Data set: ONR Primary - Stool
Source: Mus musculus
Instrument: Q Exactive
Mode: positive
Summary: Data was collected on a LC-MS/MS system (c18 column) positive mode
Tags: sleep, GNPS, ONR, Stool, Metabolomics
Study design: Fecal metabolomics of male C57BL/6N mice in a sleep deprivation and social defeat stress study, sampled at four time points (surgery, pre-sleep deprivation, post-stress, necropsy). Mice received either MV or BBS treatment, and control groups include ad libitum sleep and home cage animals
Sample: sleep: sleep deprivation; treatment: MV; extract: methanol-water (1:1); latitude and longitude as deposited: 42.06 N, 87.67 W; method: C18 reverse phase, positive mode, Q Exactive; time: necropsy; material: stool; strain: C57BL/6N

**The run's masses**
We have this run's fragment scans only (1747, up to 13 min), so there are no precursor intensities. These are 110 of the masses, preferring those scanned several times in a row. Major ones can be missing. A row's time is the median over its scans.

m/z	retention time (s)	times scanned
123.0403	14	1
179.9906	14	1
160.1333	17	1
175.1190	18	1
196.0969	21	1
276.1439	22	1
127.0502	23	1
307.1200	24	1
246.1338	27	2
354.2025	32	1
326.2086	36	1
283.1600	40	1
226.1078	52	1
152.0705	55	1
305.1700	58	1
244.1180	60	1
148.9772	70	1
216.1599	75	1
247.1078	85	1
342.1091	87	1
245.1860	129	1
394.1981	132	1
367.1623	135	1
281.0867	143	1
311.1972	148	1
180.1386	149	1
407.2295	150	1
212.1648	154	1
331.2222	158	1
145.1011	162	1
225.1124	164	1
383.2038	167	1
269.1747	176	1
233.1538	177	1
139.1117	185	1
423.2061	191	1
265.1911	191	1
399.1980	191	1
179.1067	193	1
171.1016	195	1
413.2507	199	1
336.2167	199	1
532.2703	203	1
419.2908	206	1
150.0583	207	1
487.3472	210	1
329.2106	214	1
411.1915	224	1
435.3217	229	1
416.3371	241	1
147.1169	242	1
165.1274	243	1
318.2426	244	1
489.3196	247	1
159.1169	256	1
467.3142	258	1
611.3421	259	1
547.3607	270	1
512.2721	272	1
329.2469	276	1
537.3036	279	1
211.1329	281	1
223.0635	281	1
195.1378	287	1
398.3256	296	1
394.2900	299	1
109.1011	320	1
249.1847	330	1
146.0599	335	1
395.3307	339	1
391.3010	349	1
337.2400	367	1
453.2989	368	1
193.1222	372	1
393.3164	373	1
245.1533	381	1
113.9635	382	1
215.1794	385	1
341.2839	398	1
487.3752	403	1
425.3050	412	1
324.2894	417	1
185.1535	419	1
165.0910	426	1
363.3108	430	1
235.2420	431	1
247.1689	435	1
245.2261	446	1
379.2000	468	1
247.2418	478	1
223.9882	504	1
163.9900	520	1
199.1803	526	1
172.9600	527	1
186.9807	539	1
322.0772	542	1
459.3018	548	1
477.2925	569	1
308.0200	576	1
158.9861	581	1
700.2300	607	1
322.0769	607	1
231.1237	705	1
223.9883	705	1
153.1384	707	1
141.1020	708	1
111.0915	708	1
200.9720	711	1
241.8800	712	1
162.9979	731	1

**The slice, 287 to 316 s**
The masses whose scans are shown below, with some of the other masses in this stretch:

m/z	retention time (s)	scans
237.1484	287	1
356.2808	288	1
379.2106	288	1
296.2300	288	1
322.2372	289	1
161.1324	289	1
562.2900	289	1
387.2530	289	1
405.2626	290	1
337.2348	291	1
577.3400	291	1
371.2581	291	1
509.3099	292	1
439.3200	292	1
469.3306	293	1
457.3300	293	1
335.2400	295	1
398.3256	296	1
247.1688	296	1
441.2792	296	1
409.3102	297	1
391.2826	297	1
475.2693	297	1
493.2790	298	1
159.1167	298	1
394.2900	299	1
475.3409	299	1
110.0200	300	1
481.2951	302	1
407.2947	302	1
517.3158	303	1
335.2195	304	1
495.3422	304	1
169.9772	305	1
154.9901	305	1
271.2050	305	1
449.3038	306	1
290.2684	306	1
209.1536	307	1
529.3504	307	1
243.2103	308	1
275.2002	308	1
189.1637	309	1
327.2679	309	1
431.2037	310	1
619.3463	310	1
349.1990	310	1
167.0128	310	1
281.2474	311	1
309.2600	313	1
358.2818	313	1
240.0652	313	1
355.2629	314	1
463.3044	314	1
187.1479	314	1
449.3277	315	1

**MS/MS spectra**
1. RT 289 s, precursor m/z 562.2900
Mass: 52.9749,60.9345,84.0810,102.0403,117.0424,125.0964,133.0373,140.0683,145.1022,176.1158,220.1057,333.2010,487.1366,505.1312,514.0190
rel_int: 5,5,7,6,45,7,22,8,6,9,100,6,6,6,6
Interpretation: Small ions: 125.0964 C8H13O+, 84.0810 C5H10N+.

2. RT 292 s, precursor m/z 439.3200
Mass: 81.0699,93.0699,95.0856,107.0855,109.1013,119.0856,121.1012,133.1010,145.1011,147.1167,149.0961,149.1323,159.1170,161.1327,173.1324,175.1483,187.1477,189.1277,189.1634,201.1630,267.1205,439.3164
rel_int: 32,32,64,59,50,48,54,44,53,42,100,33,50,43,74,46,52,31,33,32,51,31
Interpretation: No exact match. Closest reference: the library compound, COC(=O)C1(C)CCC2(C)CCC3(C)C(=C2C1)CC(=O)C1C2(C)CCC(=O)C(C)(C)C2CCC13C ([M+H]+ 483.3469), shifted by -44.0262 (-C2H4O). (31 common, 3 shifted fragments) Ion C29H43O3+, neutral C29H42O3. The scaffold is a hypothesis.
Fragment ions: 439.3164 = C29H43O3+ precursor | 189.1634 = C14H21+ | 189.1277 = C13H17O+ | 187.1477 = C14H19+ | 175.1483 = C13H19+ | 173.1324 = C13H17+ | 161.1327 = C12H17+ | 159.1170 = C12H15+ | 149.1323 = C11H17+ | 149.0961 = C10H13O+ | 147.1167 = C11H15+ | 145.1011 = C11H13+ | 133.1010 = C10H13+ | 121.1012 = C9H13+ | 119.0856 = C9H11+ | 109.1013 = C8H13+ | 107.0855 = C8H11+ | 95.0856 = C7H11+ | 93.0699 = C7H9+ | 81.0699 = C6H9+

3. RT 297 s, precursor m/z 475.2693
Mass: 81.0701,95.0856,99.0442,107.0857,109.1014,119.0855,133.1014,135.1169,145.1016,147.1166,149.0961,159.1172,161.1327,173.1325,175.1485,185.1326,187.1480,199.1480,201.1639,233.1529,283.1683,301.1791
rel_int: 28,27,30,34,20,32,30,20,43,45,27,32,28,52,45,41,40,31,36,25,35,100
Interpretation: Ion formula probably C27H39O7+.
Fragment ions: 301.1791 = C19H25O3+ | 283.1683 = C19H23O2+ | 233.1529 = C15H21O2+ | 201.1639 = C15H21+ | 199.1480 = C15H19+ | 187.1480 = C14H19+ | 185.1326 = C14H17+ | 175.1485 = C13H19+ | 173.1325 = C13H17+ | 161.1327 = C12H17+ | 159.1172 = C12H15+ | 149.0961 = C10H13O+ | 147.1166 = C11H15+ | 145.1016 = C11H13+ | 135.1169 = C10H15+ | 133.1014 = C10H13+ | 119.0855 = C9H11+ | 109.1014 = C8H13+ | 107.0857 = C8H11+ | 99.0442 = C5H7O2+ | 95.0856 = C7H11+ | 81.0701 = C6H9+

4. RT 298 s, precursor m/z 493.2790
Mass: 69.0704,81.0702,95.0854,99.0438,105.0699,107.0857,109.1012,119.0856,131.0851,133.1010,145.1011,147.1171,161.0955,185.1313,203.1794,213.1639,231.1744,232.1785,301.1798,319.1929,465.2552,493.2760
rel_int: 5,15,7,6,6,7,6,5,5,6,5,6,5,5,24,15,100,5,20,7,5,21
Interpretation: Ion formula probably C27H41O8+.
Possible structures for C27H40O8 [M+H]+ (probability): Erinacine P, CC(=O)OC1CC2C3=C(C(C)C)CCC3(C)CCC2(C)C(OC2OCC(O)C(O)C2O)C=C1C=O: 0.10 | not listed: 0.90
Fragment ions: 493.2760 = C27H41O8+ precursor | 301.1798 = C19H25O3+ | 231.1744 = C16H23O+ | 213.1639 = C16H21+ | 203.1794 = C15H23+ | 161.0955 = C11H13O+ | 147.1171 = C11H15+ | 145.1011 = C11H13+ | 133.1010 = C10H13+ | 131.0851 = C10H11+ | 119.0856 = C9H11+ | 109.1012 = C8H13+ | 107.0857 = C8H11+ | 105.0699 = C8H9+ | 99.0438 = C5H7O2+ | 95.0854 = C7H11+ | 81.0702 = C6H9+ | 69.0704 = C5H9+

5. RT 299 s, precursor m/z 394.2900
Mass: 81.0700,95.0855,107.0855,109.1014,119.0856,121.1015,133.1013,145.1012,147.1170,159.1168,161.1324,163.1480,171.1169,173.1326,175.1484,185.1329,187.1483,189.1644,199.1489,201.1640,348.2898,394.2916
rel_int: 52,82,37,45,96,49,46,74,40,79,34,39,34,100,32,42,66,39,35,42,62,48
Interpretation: Small ions: 173.1326 C13H17+, 171.1169 C13H15+, 163.1480 C12H19+, 161.1324 C12H17+, 159.1168 C12H15+, 147.1170 C11H15+, 145.1012 C11H13+, 133.1013 C10H13+, 121.1015 C9H13+, 119.0856 C9H11+, 109.1014 C8H13+, 107.0855 C8H11+, 95.0855 C7H11+, 81.0700 C6H9+.

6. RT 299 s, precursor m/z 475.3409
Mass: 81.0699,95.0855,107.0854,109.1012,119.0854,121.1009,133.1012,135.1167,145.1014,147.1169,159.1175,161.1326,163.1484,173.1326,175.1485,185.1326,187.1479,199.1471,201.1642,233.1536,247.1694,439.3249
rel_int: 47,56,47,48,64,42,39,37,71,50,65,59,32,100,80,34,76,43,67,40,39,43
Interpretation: Level 3: related to the [M+H]+ ion of ilexgeninA, CC1CCC2(C(=O)O)CCC3(C)C(=CCC4C5(C)CCC(O)C(C)(C(=O)O)C5CCC43C)C2C1(C)O, with -CO (-27.9949 Da). 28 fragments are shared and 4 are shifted. So [M+H]+ of C29H46O5. The formula is firmer than the structure.
Fragment ions: 247.1694 = C16H23O2+ | 201.1642 = C15H21+ | 187.1479 = C14H19+ | 185.1326 = C14H17+ | 175.1485 = C13H19+ | 173.1326 = C13H17+ | 163.1484 = C12H19+ | 161.1326 = C12H17+ | 159.1175 = C12H15+ | 147.1169 = C11H15+ | 145.1014 = C11H13+ | 135.1167 = C10H15+ | 133.1012 = C10H13+ | 121.1009 = C9H13+ | 119.0854 = C9H11+ | 109.1012 = C8H13+ | 107.0854 = C8H11+ | 95.0855 = C7H11+ | 81.0699 = C6H9+

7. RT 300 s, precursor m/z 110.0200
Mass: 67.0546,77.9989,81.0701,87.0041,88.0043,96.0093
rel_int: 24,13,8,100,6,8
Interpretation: Unknown.

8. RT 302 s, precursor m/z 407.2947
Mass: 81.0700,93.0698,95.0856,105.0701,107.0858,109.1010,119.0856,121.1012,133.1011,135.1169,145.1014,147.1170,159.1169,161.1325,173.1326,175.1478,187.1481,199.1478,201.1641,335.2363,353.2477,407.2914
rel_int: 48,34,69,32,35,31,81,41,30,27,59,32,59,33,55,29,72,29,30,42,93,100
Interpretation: Ranked ion formulas (unconfirmed): C28H39O2+ 0.89. Under C28H39O2+: fragments: 353.2477 C24H33O2+, 335.2363 C24H31O+, 201.1641 C15H21+, 199.1478 C15H19+, 187.1481 C14H19+, 175.1478 C13H19+, 173.1326 C13H17+, 161.1325 C12H17+, 159.1169 C12H15+, 147.1170 C11H15+, 145.1014 C11H13+, 135.1169 C10H15+, 133.1011 C10H13+, 121.1012 C9H13+, 119.0856 C9H11+, 109.1010 C8H13+, 107.0858 C8H11+, 105.0701 C8H9+, 95.0856 C7H11+, 93.0698 C7H9+, 81.0700 C6H9+.

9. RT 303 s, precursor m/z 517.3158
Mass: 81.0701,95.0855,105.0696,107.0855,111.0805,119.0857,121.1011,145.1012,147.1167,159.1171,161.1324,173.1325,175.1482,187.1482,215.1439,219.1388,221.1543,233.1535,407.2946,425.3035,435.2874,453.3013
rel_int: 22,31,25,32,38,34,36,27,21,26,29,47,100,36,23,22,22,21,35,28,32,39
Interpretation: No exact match. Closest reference: ilexgeninA, CC1CCC2(C(=O)O)CCC3(C)C(=CCC4C5(C)CCC(O)C(C)(C(=O)O)C5CCC43C)C2C1(C)O ([M+H]+ 503.3367), shifted by +13.9793 (+O -H2). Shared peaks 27, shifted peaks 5. Ion C30H45O7+, neutral C30H44O7. Most simply CH2 oxidized to a carbonyl, position undetermined. The link is tentative.
Fragment ions: 453.3013 = C29H41O4+ | 435.2874 = C29H39O3+ | 407.2946 = C28H39O2+ | 233.1535 = C15H21O2+ | 221.1543 = C14H21O2+ | 219.1388 = C14H19O2+ | 215.1439 = C15H19O+ | 187.1482 = C14H19+ | 175.1482 = C13H19+ | 173.1325 = C13H17+ | 161.1324 = C12H17+ | 159.1171 = C12H15+ | 147.1167 = C11H15+ | 145.1012 = C11H13+ | 121.1011 = C9H13+ | 119.0857 = C9H11+ | 107.0855 = C8H11+ | 105.0696 = C8H9+ | 95.0855 = C7H11+ | 81.0701 = C6H9+

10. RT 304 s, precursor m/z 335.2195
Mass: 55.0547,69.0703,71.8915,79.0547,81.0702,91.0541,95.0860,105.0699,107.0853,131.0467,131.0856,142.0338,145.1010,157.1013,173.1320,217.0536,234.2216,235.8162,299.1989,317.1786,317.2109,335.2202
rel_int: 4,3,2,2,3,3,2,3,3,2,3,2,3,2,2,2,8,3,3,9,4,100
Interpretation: Ion formula probably C18H32NaO4+.
Fragment ions: 335.2202 = C18H32NaO4+ precursor | 173.1320 = C13H17+ | 157.1013 = C12H13+ | 145.1010 = C11H13+ | 131.0856 = C10H11+ | 131.0467 = C7H8NaO+ | 107.0853 = C8H11+ | 105.0699 = C8H9+ | 95.0860 = C7H11+ | 91.0541 = C7H7+ | 81.0702 = C6H9+ | 79.0547 = C6H7+ | 69.0703 = C5H9+ | 55.0547 = C4H7+

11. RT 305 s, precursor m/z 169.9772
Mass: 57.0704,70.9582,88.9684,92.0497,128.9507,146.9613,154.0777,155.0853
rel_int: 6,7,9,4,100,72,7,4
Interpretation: Reads as inorganic or metal-containing ion.

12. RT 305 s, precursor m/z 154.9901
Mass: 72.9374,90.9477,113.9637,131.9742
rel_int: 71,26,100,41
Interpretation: Reads as inorganic or metal-containing ion.

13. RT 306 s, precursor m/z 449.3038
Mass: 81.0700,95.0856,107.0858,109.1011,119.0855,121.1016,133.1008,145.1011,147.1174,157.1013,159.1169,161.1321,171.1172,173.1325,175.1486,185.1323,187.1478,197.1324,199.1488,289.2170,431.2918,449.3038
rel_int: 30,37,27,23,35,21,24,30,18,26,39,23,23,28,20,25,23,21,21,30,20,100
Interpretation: Ion formula probably C28H42NaO3+. Another ion of the same compound would help confirm this.
Fragment ions: 449.3038 = C28H42NaO3+ precursor | 431.2918 = C28H40NaO2+ | 289.2170 = C19H29O2+ | 199.1488 = C15H19+ | 197.1324 = C15H17+ | 187.1478 = C14H19+ | 185.1323 = C14H17+ | 175.1486 = C13H19+ | 173.1325 = C13H17+ | 171.1172 = C13H15+ | 161.1321 = C12H17+ | 159.1169 = C12H15+ | 157.1013 = C12H13+ | 147.1174 = C11H15+ | 145.1011 = C11H13+ | 133.1008 = C10H13+ | 121.1016 = C9H13+ | 119.0855 = C9H11+ | 109.1011 = C8H13+ | 107.0858 = C8H11+ | 95.0856 = C7H11+ | 81.0700 = C6H9+

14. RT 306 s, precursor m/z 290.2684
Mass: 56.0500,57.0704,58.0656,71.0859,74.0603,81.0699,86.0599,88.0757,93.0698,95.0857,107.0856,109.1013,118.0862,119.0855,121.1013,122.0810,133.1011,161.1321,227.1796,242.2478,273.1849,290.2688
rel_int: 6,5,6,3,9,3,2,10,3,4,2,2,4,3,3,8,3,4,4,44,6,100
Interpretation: Ion C16H36NO3+, likely [M+H]+ of C16H35NO3; structure open. Likely class: Organonitrogen compounds.
Possible structures for C16H35NO3 [M+H]+ (probability): N,N-bis(2-hydroxyethyl)dodecan-1-amine oxide, CCCCCCCCCCCC[N+]([O-])(CCO)CCO: 0.49 | not listed: 0.51
Fragment ions: 290.2688 = C16H36NO3+ precursor | 242.2478 = C15H32NO+ | 133.1011 = C10H13+ | 122.0810 = C4H12NO3+ | 121.1013 = C9H13+ | 119.0855 = C9H11+ | 118.0862 = C5H12NO2+ | 109.1013 = C8H13+ | 107.0856 = C8H11+ | 95.0857 = C7H11+ | 93.0698 = C7H9+ | 88.0757 = C4H10NO+ | 86.0599 = C4H8NO+ | 81.0699 = C6H9+ | 74.0603 = C3H8NO+ | 71.0859 = C5H11+ | 58.0656 = C3H8N+ | 57.0704 = C4H9+ | 56.0500 = C3H6N+

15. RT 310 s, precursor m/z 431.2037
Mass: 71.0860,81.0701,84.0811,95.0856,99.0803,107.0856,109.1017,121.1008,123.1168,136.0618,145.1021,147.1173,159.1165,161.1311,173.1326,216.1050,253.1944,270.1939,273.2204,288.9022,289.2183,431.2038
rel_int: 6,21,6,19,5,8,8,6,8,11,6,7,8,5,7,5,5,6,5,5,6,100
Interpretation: Small ions: 173.1326 C13H17+, 159.1165 C12H15+, 147.1173 C11H15+, 136.0618 C5H6N5+, 123.1168 C9H15+, 121.1008 C9H13+, 109.1017 C8H13+, 107.0856 C8H11+, 99.0803 C6H11O+, 95.0856 C7H11+, 84.0811 C5H10N+, 81.0701 C6H9+, 71.0860 C5H11+. Possible markers: 136.0618 (protonated adenine), 84.0811 (lysine or pipecolate immonium). Ranked ion formulas (unconfirmed): C20H27N6O5+ 0.19.

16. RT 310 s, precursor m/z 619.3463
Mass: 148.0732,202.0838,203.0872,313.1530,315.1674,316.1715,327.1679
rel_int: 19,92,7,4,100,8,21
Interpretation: [M+Na]+ of C33H48N4O6, probably Stercobilinogen, CCC1C(=O)NC(Cc2[nH]c(Cc3[nH]c(CC4NC(=O)C(C)C4CC)c(C)c3CCC(=O)O)c(CCC(=O)O)c2C)C1C.
Possible structures for C33H48N4O6 [M+Na]+ (probability): Stercobilinogen, CCC1C(=O)NC(Cc2[nH]c(Cc3[nH]c(CC4NC(=O)C(C)C4CC)c(C)c3CCC(=O)O)c(CCC(=O)O)c2C)C1C: 0.77 | not listed: 0.23
Fragment ions: 313.1530 = C16H22N2NaO3+ | 202.0838 = C10H13NNaO2+ | 148.0732 = C7H11NNaO+

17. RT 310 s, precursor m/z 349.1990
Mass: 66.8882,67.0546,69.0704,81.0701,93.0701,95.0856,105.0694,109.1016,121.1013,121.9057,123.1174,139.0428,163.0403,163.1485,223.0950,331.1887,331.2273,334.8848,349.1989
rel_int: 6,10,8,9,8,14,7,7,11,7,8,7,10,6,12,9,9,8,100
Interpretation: Ion C18H30NaO5+, likely [M+Na]+ of C18H30O5; structure open. This scan alone may not settle the call.
Fragment ions: 349.1989 = C18H30NaO5+ precursor | 331.1887 = C18H28NaO4+ | 223.0950 = C10H16NaO4+ | 163.1485 = C12H19+ | 123.1174 = C9H15+ | 121.1013 = C9H13+ | 109.1016 = C8H13+ | 105.0694 = C8H9+ | 95.0856 = C7H11+ | 93.0701 = C7H9+ | 81.0701 = C6H9+ | 69.0704 = C5H9+ | 67.0546 = C5H7+

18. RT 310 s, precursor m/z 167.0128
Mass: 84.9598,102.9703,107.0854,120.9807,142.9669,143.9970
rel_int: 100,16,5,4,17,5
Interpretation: Probably not a sample metabolite as such: calcium adduct ion, CaC5H7N2O2+.

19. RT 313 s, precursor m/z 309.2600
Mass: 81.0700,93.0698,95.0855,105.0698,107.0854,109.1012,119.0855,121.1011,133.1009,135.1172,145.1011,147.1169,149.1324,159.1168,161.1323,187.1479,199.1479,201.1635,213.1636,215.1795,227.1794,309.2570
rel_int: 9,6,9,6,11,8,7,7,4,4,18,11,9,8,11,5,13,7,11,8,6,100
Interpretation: Small ions: 149.1324 C11H17+, 135.1172 C10H15+, 121.1011 C9H13+, 109.1012 C8H13+, 107.0854 C8H11+, 105.0698 C8H9+, 95.0855 C7H11+, 93.0698 C7H9+, 81.0700 C6H9+.

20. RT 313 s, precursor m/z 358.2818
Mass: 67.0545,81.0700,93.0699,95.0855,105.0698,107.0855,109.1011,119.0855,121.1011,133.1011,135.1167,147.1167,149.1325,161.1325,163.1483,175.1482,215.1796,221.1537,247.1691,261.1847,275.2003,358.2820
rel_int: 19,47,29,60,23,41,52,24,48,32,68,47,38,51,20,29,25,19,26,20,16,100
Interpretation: Ion formula probably C24H37O2+. The selected precursor is its M+1 isotope peak.

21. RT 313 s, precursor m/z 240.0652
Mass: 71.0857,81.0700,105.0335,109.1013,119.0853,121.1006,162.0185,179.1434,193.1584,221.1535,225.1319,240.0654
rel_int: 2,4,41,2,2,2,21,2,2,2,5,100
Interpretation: Ion C14H10NO3+, likely [M+H]+ of C14H9NO3; structure open. This scan alone may not settle the call.
Possible structures (probability): 6-Benzoyl-2(3H)-benzoxazolone, O=C(c1ccccc1)c1ccc2nc(O)oc2c1 as [M+H]+: 0.30 | Benzoylpas, O=C(Nc1ccc(C(=O)O)c(O)c1)c1ccccc1 as [M+H-H2O]+: 0.22 | (2-cyanatophenyl) benzoate, N#COc1ccccc1OC(=O)c1ccccc1 as [M+H]+: 0.03 | not listed: 0.45
Fragment ions: 240.0654 = C14H10NO3+ precursor | 105.0335 = C7H5O+

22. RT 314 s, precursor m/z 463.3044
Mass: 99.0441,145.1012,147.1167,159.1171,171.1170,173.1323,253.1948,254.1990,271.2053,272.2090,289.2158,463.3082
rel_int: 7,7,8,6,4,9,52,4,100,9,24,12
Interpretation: Ion C27H43O6+, likely [M+H]+ of C27H42O6; structure open.
Fragment ions: 463.3082 = C27H43O6+ precursor | 289.2158 = C19H29O2+ | 271.2053 = C19H27O+ | 253.1948 = C19H25+ | 173.1323 = C13H17+ | 171.1170 = C13H15+ | 159.1171 = C12H15+ | 147.1167 = C11H15+ | 145.1012 = C11H13+ | 99.0441 = C5H7O2+

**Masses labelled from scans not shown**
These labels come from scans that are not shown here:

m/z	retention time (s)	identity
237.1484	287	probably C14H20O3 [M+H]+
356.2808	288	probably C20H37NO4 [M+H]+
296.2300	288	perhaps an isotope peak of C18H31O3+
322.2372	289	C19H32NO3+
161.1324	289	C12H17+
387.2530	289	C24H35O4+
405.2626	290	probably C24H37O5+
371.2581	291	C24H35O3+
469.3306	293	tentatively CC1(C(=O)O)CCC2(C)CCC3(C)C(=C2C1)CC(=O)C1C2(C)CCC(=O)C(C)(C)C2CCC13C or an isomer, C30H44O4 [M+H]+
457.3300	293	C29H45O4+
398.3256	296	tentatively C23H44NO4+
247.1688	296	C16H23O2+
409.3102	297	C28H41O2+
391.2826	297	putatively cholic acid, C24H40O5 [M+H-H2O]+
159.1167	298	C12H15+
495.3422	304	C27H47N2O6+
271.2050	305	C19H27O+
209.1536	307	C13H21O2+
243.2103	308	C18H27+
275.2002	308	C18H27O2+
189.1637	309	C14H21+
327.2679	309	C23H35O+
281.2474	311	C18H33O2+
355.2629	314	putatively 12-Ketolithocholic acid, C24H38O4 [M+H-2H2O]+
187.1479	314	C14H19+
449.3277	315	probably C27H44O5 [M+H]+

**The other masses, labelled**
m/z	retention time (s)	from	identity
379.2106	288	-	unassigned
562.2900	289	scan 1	unassigned
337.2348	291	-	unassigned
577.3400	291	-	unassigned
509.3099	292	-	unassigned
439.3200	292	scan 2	probably C29H42O3 [M+H]+
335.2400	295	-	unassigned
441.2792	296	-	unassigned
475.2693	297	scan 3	tentatively C27H39O7+
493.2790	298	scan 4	tentatively C27H41O8+
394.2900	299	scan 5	unassigned
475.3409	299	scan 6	probably C29H46O5 [M+H]+
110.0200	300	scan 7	unassigned
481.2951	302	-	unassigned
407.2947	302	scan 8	unassigned
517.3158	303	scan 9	probably C30H44O7 [M+H]+
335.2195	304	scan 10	tentatively C18H32NaO4+
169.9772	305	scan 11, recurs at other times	probably an inorganic or metal-containing ion (perhaps background, or a peak's tail)
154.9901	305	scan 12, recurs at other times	probably an inorganic or metal-containing ion (perhaps background, or a peak's tail)
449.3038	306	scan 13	tentatively C28H42NaO3+
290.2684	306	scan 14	probably C16H35NO3 [M+H]+
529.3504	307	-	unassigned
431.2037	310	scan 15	unassigned
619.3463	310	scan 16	likely Stercobilinogen, C33H48N4O6 [M+Na]+
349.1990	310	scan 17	probably C18H30O5 [M+Na]+
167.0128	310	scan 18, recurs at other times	probably a calcium adduct ion (perhaps background, or a peak's tail)
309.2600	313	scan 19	unassigned
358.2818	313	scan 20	perhaps an isotope peak of C24H37O2+
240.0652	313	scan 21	probably C14H9NO3 [M+H]+
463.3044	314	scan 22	probably C27H42O6 [M+H]+